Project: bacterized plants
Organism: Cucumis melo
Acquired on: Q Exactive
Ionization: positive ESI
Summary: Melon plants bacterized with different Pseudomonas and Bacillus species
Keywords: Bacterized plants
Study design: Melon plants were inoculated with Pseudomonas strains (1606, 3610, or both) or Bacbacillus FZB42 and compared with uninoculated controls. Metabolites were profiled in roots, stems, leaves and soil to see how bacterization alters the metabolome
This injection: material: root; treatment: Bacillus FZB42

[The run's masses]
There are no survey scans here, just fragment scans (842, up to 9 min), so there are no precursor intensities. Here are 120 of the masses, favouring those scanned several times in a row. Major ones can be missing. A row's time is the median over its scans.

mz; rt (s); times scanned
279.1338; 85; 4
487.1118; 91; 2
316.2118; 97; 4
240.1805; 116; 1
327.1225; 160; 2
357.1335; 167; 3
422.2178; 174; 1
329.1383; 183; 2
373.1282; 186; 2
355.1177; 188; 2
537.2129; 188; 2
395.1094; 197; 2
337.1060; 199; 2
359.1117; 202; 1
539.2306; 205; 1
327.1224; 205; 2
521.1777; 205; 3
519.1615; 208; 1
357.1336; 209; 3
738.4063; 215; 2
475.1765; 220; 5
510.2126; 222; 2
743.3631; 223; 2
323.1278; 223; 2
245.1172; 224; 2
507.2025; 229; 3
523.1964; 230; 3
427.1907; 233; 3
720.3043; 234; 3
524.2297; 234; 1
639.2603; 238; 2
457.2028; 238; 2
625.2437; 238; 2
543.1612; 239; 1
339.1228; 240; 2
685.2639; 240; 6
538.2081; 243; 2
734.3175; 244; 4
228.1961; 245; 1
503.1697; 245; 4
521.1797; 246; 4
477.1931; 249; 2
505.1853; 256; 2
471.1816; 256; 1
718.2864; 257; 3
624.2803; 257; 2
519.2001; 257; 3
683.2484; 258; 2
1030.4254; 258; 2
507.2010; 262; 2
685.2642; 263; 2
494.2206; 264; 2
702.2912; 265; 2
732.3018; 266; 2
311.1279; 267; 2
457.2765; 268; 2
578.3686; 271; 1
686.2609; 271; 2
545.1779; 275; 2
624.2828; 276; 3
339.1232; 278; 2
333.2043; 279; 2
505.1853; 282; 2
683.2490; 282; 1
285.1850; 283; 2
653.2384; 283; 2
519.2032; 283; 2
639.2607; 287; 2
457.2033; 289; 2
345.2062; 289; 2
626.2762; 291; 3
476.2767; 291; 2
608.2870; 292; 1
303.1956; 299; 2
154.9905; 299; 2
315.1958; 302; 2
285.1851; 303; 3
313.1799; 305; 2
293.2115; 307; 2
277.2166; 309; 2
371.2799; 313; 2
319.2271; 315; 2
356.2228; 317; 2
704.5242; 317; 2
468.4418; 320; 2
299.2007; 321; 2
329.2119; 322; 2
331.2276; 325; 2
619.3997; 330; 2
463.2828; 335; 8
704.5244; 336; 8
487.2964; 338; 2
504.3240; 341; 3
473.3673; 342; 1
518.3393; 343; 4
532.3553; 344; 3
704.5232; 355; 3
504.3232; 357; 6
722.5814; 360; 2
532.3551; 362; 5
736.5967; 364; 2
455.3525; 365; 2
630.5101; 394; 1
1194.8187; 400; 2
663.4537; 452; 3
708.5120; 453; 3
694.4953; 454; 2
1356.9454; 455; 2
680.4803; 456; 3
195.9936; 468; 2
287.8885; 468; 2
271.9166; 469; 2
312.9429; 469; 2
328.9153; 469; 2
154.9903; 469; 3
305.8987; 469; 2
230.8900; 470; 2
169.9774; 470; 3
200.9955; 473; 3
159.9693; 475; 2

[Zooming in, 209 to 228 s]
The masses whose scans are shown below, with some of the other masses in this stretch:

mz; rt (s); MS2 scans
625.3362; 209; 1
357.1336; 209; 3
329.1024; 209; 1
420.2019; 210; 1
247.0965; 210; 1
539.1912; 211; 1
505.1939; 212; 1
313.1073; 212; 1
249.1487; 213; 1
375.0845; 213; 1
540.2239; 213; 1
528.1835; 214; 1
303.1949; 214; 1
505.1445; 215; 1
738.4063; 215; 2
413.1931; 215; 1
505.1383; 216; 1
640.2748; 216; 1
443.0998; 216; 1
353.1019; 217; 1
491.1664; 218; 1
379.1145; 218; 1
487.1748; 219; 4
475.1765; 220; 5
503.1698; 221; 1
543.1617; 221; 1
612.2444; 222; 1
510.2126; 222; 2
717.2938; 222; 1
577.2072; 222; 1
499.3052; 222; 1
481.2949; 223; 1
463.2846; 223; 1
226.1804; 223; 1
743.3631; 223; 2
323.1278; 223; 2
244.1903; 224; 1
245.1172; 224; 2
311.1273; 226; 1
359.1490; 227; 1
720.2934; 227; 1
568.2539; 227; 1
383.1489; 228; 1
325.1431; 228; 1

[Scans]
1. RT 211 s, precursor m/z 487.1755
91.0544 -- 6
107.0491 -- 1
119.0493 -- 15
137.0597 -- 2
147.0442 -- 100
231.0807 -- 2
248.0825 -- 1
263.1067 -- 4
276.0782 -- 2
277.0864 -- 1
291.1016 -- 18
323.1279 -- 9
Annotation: C29H27O7+; most likely C29H26O7 as [M+H]+. No structure assigned.
Annotated peaks:
  91.0544: C7H7+
  119.0493: C8H7O+
  147.0442: C9H7O2+
  291.1016: C19H15O3+
  323.1279: C20H19O4+

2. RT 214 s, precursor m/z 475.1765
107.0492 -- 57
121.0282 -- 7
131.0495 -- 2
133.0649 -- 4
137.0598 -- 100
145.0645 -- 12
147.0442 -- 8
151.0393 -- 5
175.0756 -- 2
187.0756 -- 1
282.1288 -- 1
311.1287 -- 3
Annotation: Candidate ion formulas, none certain: C28H27O7+ 0.52; C29H23N4O3+ 0.14. Under C28H27O7+: fragments: 151.0393 C8H7O3+, 147.0442 C9H7O2+, 145.0645 C10H9O+, 137.0598 C8H9O2+, 121.0282 C7H5O2+, 107.0492 C7H7O+.

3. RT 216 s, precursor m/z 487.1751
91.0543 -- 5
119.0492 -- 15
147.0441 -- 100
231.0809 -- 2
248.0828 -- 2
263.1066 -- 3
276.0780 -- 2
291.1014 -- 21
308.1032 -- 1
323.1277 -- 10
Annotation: C29H27O7+; most likely C29H26O7 as [M+H]+. No structure assigned.
Annotated peaks:
  91.0543: C7H7+
  119.0492: C8H7O+
  147.0441: C9H7O2+
  291.1014: C19H15O3+
  323.1277: C20H19O4+

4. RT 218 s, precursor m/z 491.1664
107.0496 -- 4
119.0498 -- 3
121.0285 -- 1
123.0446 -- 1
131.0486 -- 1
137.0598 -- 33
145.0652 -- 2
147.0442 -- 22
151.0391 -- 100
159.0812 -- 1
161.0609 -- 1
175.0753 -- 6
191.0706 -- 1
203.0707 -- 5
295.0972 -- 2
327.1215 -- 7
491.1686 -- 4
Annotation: Candidate ion formulas, none certain: C26H28NaO8+ 0.31.

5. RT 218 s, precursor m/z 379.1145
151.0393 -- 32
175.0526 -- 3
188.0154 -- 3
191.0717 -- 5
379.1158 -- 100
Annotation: C20H20NaO6+; most likely C20H20O6 as [M+Na]+. No structure assigned. Another ion of the same compound would help confirm this.
Annotated peaks:
  151.0393: C8H7O3+
  379.1158: precursor

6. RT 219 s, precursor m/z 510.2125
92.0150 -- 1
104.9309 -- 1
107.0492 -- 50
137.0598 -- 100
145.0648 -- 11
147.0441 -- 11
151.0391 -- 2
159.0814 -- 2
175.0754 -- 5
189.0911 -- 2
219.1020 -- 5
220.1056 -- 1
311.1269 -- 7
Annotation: The ion is C28H32NO8+.
Annotated peaks:
  107.0492: C7H7O+
  137.0598: C8H9O2+
  145.0648: C10H9O+
  147.0441: C9H7O2+
  175.0754: C11H11O2+
  219.1020: C13H15O3+
  311.1269: C19H19O4+

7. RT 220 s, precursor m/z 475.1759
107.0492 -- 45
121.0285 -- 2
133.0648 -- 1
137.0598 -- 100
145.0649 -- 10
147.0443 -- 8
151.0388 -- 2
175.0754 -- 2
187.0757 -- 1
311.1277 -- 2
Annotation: Candidate ion formulas, none certain: C28H27O7+ 0.84. Under C28H27O7+: assigned ions: 147.0443 C9H7O2+, 145.0649 C10H9O+, 137.0598 C8H9O2+, 107.0492 C7H7O+.

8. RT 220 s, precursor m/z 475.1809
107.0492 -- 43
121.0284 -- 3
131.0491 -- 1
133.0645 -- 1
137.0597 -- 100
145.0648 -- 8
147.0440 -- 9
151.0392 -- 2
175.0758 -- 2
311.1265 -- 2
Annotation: Best ion formula, uncertain: C21H31O12+.
Annotated peaks:
  107.0492: C7H7O+
  137.0597: C8H9O2+
  145.0648: C10H9O+
  147.0440: C9H7O2+

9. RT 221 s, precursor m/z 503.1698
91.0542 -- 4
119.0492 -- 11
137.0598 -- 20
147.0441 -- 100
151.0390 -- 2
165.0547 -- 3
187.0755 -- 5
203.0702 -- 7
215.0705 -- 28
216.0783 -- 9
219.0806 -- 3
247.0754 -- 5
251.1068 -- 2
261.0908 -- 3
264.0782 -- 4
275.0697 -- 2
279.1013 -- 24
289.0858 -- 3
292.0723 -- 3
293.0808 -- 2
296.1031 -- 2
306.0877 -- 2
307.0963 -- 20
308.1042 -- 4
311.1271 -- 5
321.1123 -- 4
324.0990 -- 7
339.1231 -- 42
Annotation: C29H27O8+; most likely C29H26O8 as [M+H]+. No structure assigned.
Annotated peaks:
  119.0492: C8H7O+
  137.0598: C8H9O2+
  147.0441: C9H7O2+
  187.0755: C12H11O2+
  203.0702: C12H11O3+
  215.0705: C13H11O3+
  247.0754: C17H11O2+
  279.1013: C18H15O3+
  307.0963: C19H15O4+
  311.1271: C19H19O4+
  321.1123: C20H17O4+
  339.1231: C20H19O5+
Candidates for C29H26O8 [M+H]+, with the chance of each:
  COc1cc(C2Oc3c(OC)cc(C=CC=O)cc3C2COC(=O)C=Cc2ccc(O)cc2)ccc1O (47%)
  none of these (53%)

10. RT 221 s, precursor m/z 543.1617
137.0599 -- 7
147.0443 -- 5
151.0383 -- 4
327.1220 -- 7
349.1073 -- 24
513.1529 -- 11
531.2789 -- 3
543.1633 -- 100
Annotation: C29H28NaO9+; most likely C29H28O9 as [M+Na]+. No structure assigned. Another ion of the same compound would help confirm this.
Annotated peaks:
  137.0599: C8H9O2+
  147.0443: C9H7O2+
  151.0383: C8H7O3+
  349.1073: C21H17O5+
  513.1529: C28H26NaO8+
  543.1633: precursor

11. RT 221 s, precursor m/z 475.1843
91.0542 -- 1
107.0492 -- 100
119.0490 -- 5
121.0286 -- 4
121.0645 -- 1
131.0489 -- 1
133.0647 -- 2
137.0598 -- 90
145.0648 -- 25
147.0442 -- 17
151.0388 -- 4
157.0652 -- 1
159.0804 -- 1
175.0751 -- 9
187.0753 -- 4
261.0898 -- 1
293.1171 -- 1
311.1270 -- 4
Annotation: Best ion formula, uncertain: C21H31O12+.
Annotated peaks:
  107.0492: C7H7O+
  119.0490: C8H7O+
  137.0598: C8H9O2+
  145.0648: C10H9O+
  147.0442: C9H7O2+
  175.0751: C11H11O2+
  187.0753: C12H11O2+

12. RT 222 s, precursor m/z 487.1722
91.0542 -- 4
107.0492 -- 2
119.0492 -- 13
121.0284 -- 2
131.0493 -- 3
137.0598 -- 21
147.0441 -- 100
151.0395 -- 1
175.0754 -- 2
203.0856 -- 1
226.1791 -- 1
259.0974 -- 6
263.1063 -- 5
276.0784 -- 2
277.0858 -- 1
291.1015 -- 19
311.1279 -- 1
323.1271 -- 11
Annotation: Candidate ion formulas, none certain: C24H27N2O9+ 0.46; C27H28NaO7+ 0.16.

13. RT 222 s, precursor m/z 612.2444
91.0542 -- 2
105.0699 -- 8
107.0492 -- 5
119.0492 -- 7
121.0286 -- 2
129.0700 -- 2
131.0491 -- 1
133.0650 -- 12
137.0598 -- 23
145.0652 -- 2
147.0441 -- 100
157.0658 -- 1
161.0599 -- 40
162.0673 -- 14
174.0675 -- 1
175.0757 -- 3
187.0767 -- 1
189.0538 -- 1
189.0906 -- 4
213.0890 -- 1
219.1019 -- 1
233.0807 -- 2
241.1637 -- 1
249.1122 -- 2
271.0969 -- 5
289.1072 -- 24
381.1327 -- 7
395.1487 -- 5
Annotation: C32H38NO11+; most likely C32H34O11 as [M+NH4]+. No structure assigned.
Annotated peaks:
  105.0699: C8H9+
  107.0492: C7H7O+
  119.0492: C8H7O+
  133.0650: C9H9O+
  137.0598: C8H9O2+
  147.0441: C9H7O2+
  161.0599: C10H9O2+
  162.0673: C10H10O2+•
  189.0906: C12H13O2+
  271.0969: C16H15O4+
  289.1072: C16H17O5+
  381.1327: C22H21O6+
  395.1487: C23H23O6+

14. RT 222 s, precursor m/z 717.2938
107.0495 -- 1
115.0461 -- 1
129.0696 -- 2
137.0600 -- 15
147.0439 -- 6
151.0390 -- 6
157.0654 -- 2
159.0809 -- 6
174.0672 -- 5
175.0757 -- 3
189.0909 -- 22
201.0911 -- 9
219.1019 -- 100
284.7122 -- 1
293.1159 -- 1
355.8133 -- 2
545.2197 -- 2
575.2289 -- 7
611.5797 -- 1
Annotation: Candidate ion formulas, none certain: C28H49N2O19+ 0.48; C40H45O12+ 0.11.

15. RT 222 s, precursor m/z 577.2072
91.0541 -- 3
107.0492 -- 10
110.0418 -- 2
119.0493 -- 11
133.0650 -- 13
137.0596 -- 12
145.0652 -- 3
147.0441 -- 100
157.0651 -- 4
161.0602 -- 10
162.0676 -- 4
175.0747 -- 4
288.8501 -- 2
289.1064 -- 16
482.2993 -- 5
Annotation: Best ion formula, uncertain: C32H33O10+.
Annotated peaks:
  107.0492: C7H7O+
  119.0493: C8H7O+
  133.0650: C9H9O+
  137.0596: C8H9O2+
  147.0441: C9H7O2+
  161.0602: C10H9O2+
  289.1064: C16H17O5+

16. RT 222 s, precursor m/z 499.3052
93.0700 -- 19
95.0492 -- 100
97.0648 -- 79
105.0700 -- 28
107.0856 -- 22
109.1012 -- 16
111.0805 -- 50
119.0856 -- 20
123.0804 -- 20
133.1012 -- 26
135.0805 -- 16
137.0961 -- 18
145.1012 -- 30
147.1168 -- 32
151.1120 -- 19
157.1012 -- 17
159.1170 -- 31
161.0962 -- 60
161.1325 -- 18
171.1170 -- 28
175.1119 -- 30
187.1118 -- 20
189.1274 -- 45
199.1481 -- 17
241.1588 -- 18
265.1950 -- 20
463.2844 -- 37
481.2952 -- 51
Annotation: The ion is C30H43O6+.
Annotated peaks:
  93.0700: C7H9+
  95.0492: C6H7O+
  97.0648: C6H9O+
  105.0700: C8H9+
  107.0856: C8H11+
  109.1012: C8H13+
  111.0805: C7H11O+
  119.0856: C9H11+
  123.0804: C8H11O+
  133.1012: C10H13+
  135.0805: C9H11O+
  137.0961: C9H13O+
  145.1012: C11H13+
  147.1168: C11H15+
  151.1120: C10H15O+
  157.1012: C12H13+
  159.1170: C12H15+
  161.0962: C11H13O+
  161.1325: C12H17+
  171.1170: C13H15+
  175.1119: C12H15O+
  187.1118: C13H15O+
  189.1274: C13H17O+
  199.1481: C15H19+
  241.1588: C17H21O+
  265.1950: C20H25+
  463.2844: C30H39O4+
  481.2952: C30H41O5+

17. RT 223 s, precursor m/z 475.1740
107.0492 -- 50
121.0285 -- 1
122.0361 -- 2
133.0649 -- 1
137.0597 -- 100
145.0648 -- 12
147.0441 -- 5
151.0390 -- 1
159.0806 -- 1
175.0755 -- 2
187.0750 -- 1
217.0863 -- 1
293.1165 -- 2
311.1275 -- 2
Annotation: Fragments with one fitting formula: 107.0492 C7H7O+. Candidate ion formulas, none certain: C28H27O7+ 0.27.

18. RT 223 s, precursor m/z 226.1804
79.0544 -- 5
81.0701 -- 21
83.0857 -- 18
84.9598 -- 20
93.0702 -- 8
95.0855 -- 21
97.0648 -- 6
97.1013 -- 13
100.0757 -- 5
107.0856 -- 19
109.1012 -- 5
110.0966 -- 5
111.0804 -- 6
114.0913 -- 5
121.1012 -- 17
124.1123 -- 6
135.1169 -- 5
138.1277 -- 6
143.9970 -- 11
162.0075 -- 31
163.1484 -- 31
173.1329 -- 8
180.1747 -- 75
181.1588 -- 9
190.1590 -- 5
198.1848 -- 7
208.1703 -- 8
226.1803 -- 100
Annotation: The ion is C13H24NO2+.
Annotated peaks:
  79.0544: C6H7+
  81.0701: C6H9+
  83.0857: C6H11+
  93.0702: C7H9+
  95.0855: C7H11+
  97.0648: C6H9O+
  97.1013: C7H13+
  100.0757: C5H10NO+
  107.0856: C8H11+
  109.1012: C8H13+
  110.0966: C7H12N+
  111.0804: C7H11O+
  114.0913: C6H12NO+
  121.1012: C9H13+
  124.1123: C8H14N+
  135.1169: C10H15+
  138.1277: C9H16N+
  163.1484: C12H19+
  173.1329: C13H17+
  180.1747: C12H22N+
  181.1588: C12H21O+
  190.1590: C13H20N+
  198.1848: C12H24NO+
  208.1703: C13H22NO+
  226.1803: precursor
Candidates, with the chance of each:
  13-amino-13-oxotridecanoic acid, NC(=O)CCCCCCCCCCCC(=O)O as [M+H-H2O]+ (in silico) (7%)
  12-cyanododecanoic acid, N#CCCCCCCCCCCCC(=O)O as [M+H]+ (4%)
  none of these (89%)

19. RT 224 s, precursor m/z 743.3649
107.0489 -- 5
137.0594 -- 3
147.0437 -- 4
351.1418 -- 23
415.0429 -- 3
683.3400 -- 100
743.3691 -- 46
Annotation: Likely Cucurbitacin B 2-O-beta-D-glucoside, CC(=O)OC(C)(C)C=CC(=O)C(C)(O)C1C(O)CC2(C)C3CC=C4C(CC(OC5OC(CO)C(O)C(O)C5O)C(=O)C4(C)C)C3(C)C(=O)CC12C or a close isomer (C38H56O13, [M+Na]+). Class: Steroids and steroid derivatives. This scan alone may not settle the call.
Annotated peaks:
  107.0489: C7H7O+
  351.1418: C16H24NaO7+
  683.3400: C36H52NaO11+
  743.3691: precursor
Candidates for C38H56O13 [M+Na]+, with the chance of each:
  Cucurbitacin B 2-O-beta-D-glucoside, CC(=O)OC(C)(C)C=CC(=O)C(C)(O)C1C(O)CC2(C)C3CC=C4C(CC(OC5OC(CO)C(O)C(O)C5O)C(=O)C4(C)C)C3(C)C(=O)CC12C (39%)
  CC(=O)OC(C)(C)C=CC(=O)C(C)(O)C1C(OC2OC(CO)C(O)C(O)C2O)CC2(C)C3CC=C4C(CC(O)C(=O)C4(C)C)C3(C)C(=O)CC12C (4%)
  CC(=O)OC(C)(C)C=CC(=O)C(C)(O)C1C(O)CC2(C)C3CC=C4C(CC5OC6OC(CO)C(O)C(O)C6OC5(O)C4(C)C)C3(C)C(=O)CC12C (4%)
  none of these (53%)

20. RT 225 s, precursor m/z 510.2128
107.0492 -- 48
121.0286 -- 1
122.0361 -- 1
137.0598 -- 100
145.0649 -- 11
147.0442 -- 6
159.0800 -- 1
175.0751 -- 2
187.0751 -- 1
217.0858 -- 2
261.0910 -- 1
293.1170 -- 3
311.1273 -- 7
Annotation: The ion is C28H32NO8+.
Annotated peaks:
  107.0492: C7H7O+
  137.0598: C8H9O2+
  145.0649: C10H9O+
  147.0442: C9H7O2+
  311.1273: C19H19O4+

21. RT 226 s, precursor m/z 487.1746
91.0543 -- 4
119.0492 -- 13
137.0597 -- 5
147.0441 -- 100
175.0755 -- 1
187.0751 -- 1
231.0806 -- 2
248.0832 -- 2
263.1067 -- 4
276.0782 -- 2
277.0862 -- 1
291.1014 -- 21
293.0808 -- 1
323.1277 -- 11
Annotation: C29H27O7+; most likely C29H26O7 as [M+H]+. No structure assigned.
Annotated peaks:
  91.0543: C7H7+
  119.0492: C8H7O+
  137.0597: C8H9O2+
  147.0441: C9H7O2+
  263.1067: C18H15O2+
  291.1014: C19H15O3+
  323.1277: C20H19O4+

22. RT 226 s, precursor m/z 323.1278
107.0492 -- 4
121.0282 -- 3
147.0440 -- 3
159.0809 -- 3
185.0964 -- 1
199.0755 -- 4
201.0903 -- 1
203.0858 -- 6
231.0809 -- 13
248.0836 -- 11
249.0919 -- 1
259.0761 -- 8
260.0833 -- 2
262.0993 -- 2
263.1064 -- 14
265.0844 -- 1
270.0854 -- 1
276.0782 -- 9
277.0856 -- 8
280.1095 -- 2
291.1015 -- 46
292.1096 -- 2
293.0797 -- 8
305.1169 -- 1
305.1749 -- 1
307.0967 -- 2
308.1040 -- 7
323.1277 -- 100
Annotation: The ion is C20H19O4+.
Annotated peaks:
  107.0492: C7H7O+
  121.0282: C7H5O2+
  147.0440: C9H7O2+
  159.0809: C11H11O+
  199.0755: C13H11O2+
  203.0858: C16H11+
  231.0809: C17H11O+
  248.0836: C17H12O2+•
  259.0761: C18H11O2+
  263.1064: C18H15O2+
  276.0782: C18H12O3+•
  277.0856: C18H13O3+
  291.1015: C19H15O3+
  308.1040: C19H16O4+•
  323.1277: precursor

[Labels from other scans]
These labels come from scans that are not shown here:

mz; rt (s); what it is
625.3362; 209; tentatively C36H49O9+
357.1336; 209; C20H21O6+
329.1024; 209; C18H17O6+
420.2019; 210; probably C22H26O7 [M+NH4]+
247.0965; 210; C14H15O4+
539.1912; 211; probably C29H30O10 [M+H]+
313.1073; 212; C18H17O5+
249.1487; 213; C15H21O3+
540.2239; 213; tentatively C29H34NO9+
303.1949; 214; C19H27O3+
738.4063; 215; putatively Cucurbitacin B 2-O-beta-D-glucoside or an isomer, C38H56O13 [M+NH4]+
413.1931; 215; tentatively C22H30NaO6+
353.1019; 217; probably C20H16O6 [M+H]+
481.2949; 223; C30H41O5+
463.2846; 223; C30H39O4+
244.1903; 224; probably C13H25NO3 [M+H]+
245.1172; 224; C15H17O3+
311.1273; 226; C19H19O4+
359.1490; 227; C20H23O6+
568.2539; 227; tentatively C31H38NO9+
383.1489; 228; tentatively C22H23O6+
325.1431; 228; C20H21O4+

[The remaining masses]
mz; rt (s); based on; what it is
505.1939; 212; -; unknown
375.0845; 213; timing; probably [M+Na]+ of the molecule that gives 353.1019 (C20H16O6)
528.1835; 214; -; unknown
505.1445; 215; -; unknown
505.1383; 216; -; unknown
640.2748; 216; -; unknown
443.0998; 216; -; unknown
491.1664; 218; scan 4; unknown
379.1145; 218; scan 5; probably C20H20O6 [M+Na]+
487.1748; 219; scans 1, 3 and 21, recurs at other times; probably C29H26O7 [M+H]+ (perhaps background, or a peak's tail)
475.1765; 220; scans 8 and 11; tentatively C21H31O12+
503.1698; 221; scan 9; probably C29H26O8 [M+H]+
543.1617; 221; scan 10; probably C29H28O9 [M+Na]+
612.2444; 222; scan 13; probably C32H34O11 [M+NH4]+
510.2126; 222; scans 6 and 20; C28H32NO8+
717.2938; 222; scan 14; unknown
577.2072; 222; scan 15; tentatively C32H33O10+
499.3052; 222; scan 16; C30H43O6+
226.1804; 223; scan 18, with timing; probably [M+H-H2O]+ of the molecule that gives 244.1903 (C13H25NO3)
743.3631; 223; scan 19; likely Cucurbitacin B 2-O-beta-D-glucoside or an isomer, C38H56O13 [M+Na]+
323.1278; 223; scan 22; C20H19O4+
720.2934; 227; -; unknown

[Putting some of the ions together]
- At 217 s, 2 masses probably come from one molecule, C20H16O6: 353.1019 [M+H]+ and 375.0845 [M+Na]+.
- At 224 s, 2 masses probably come from one molecule, C13H25NO3: 244.1903 [M+H]+ and 226.1804 [M+H-H2O]+.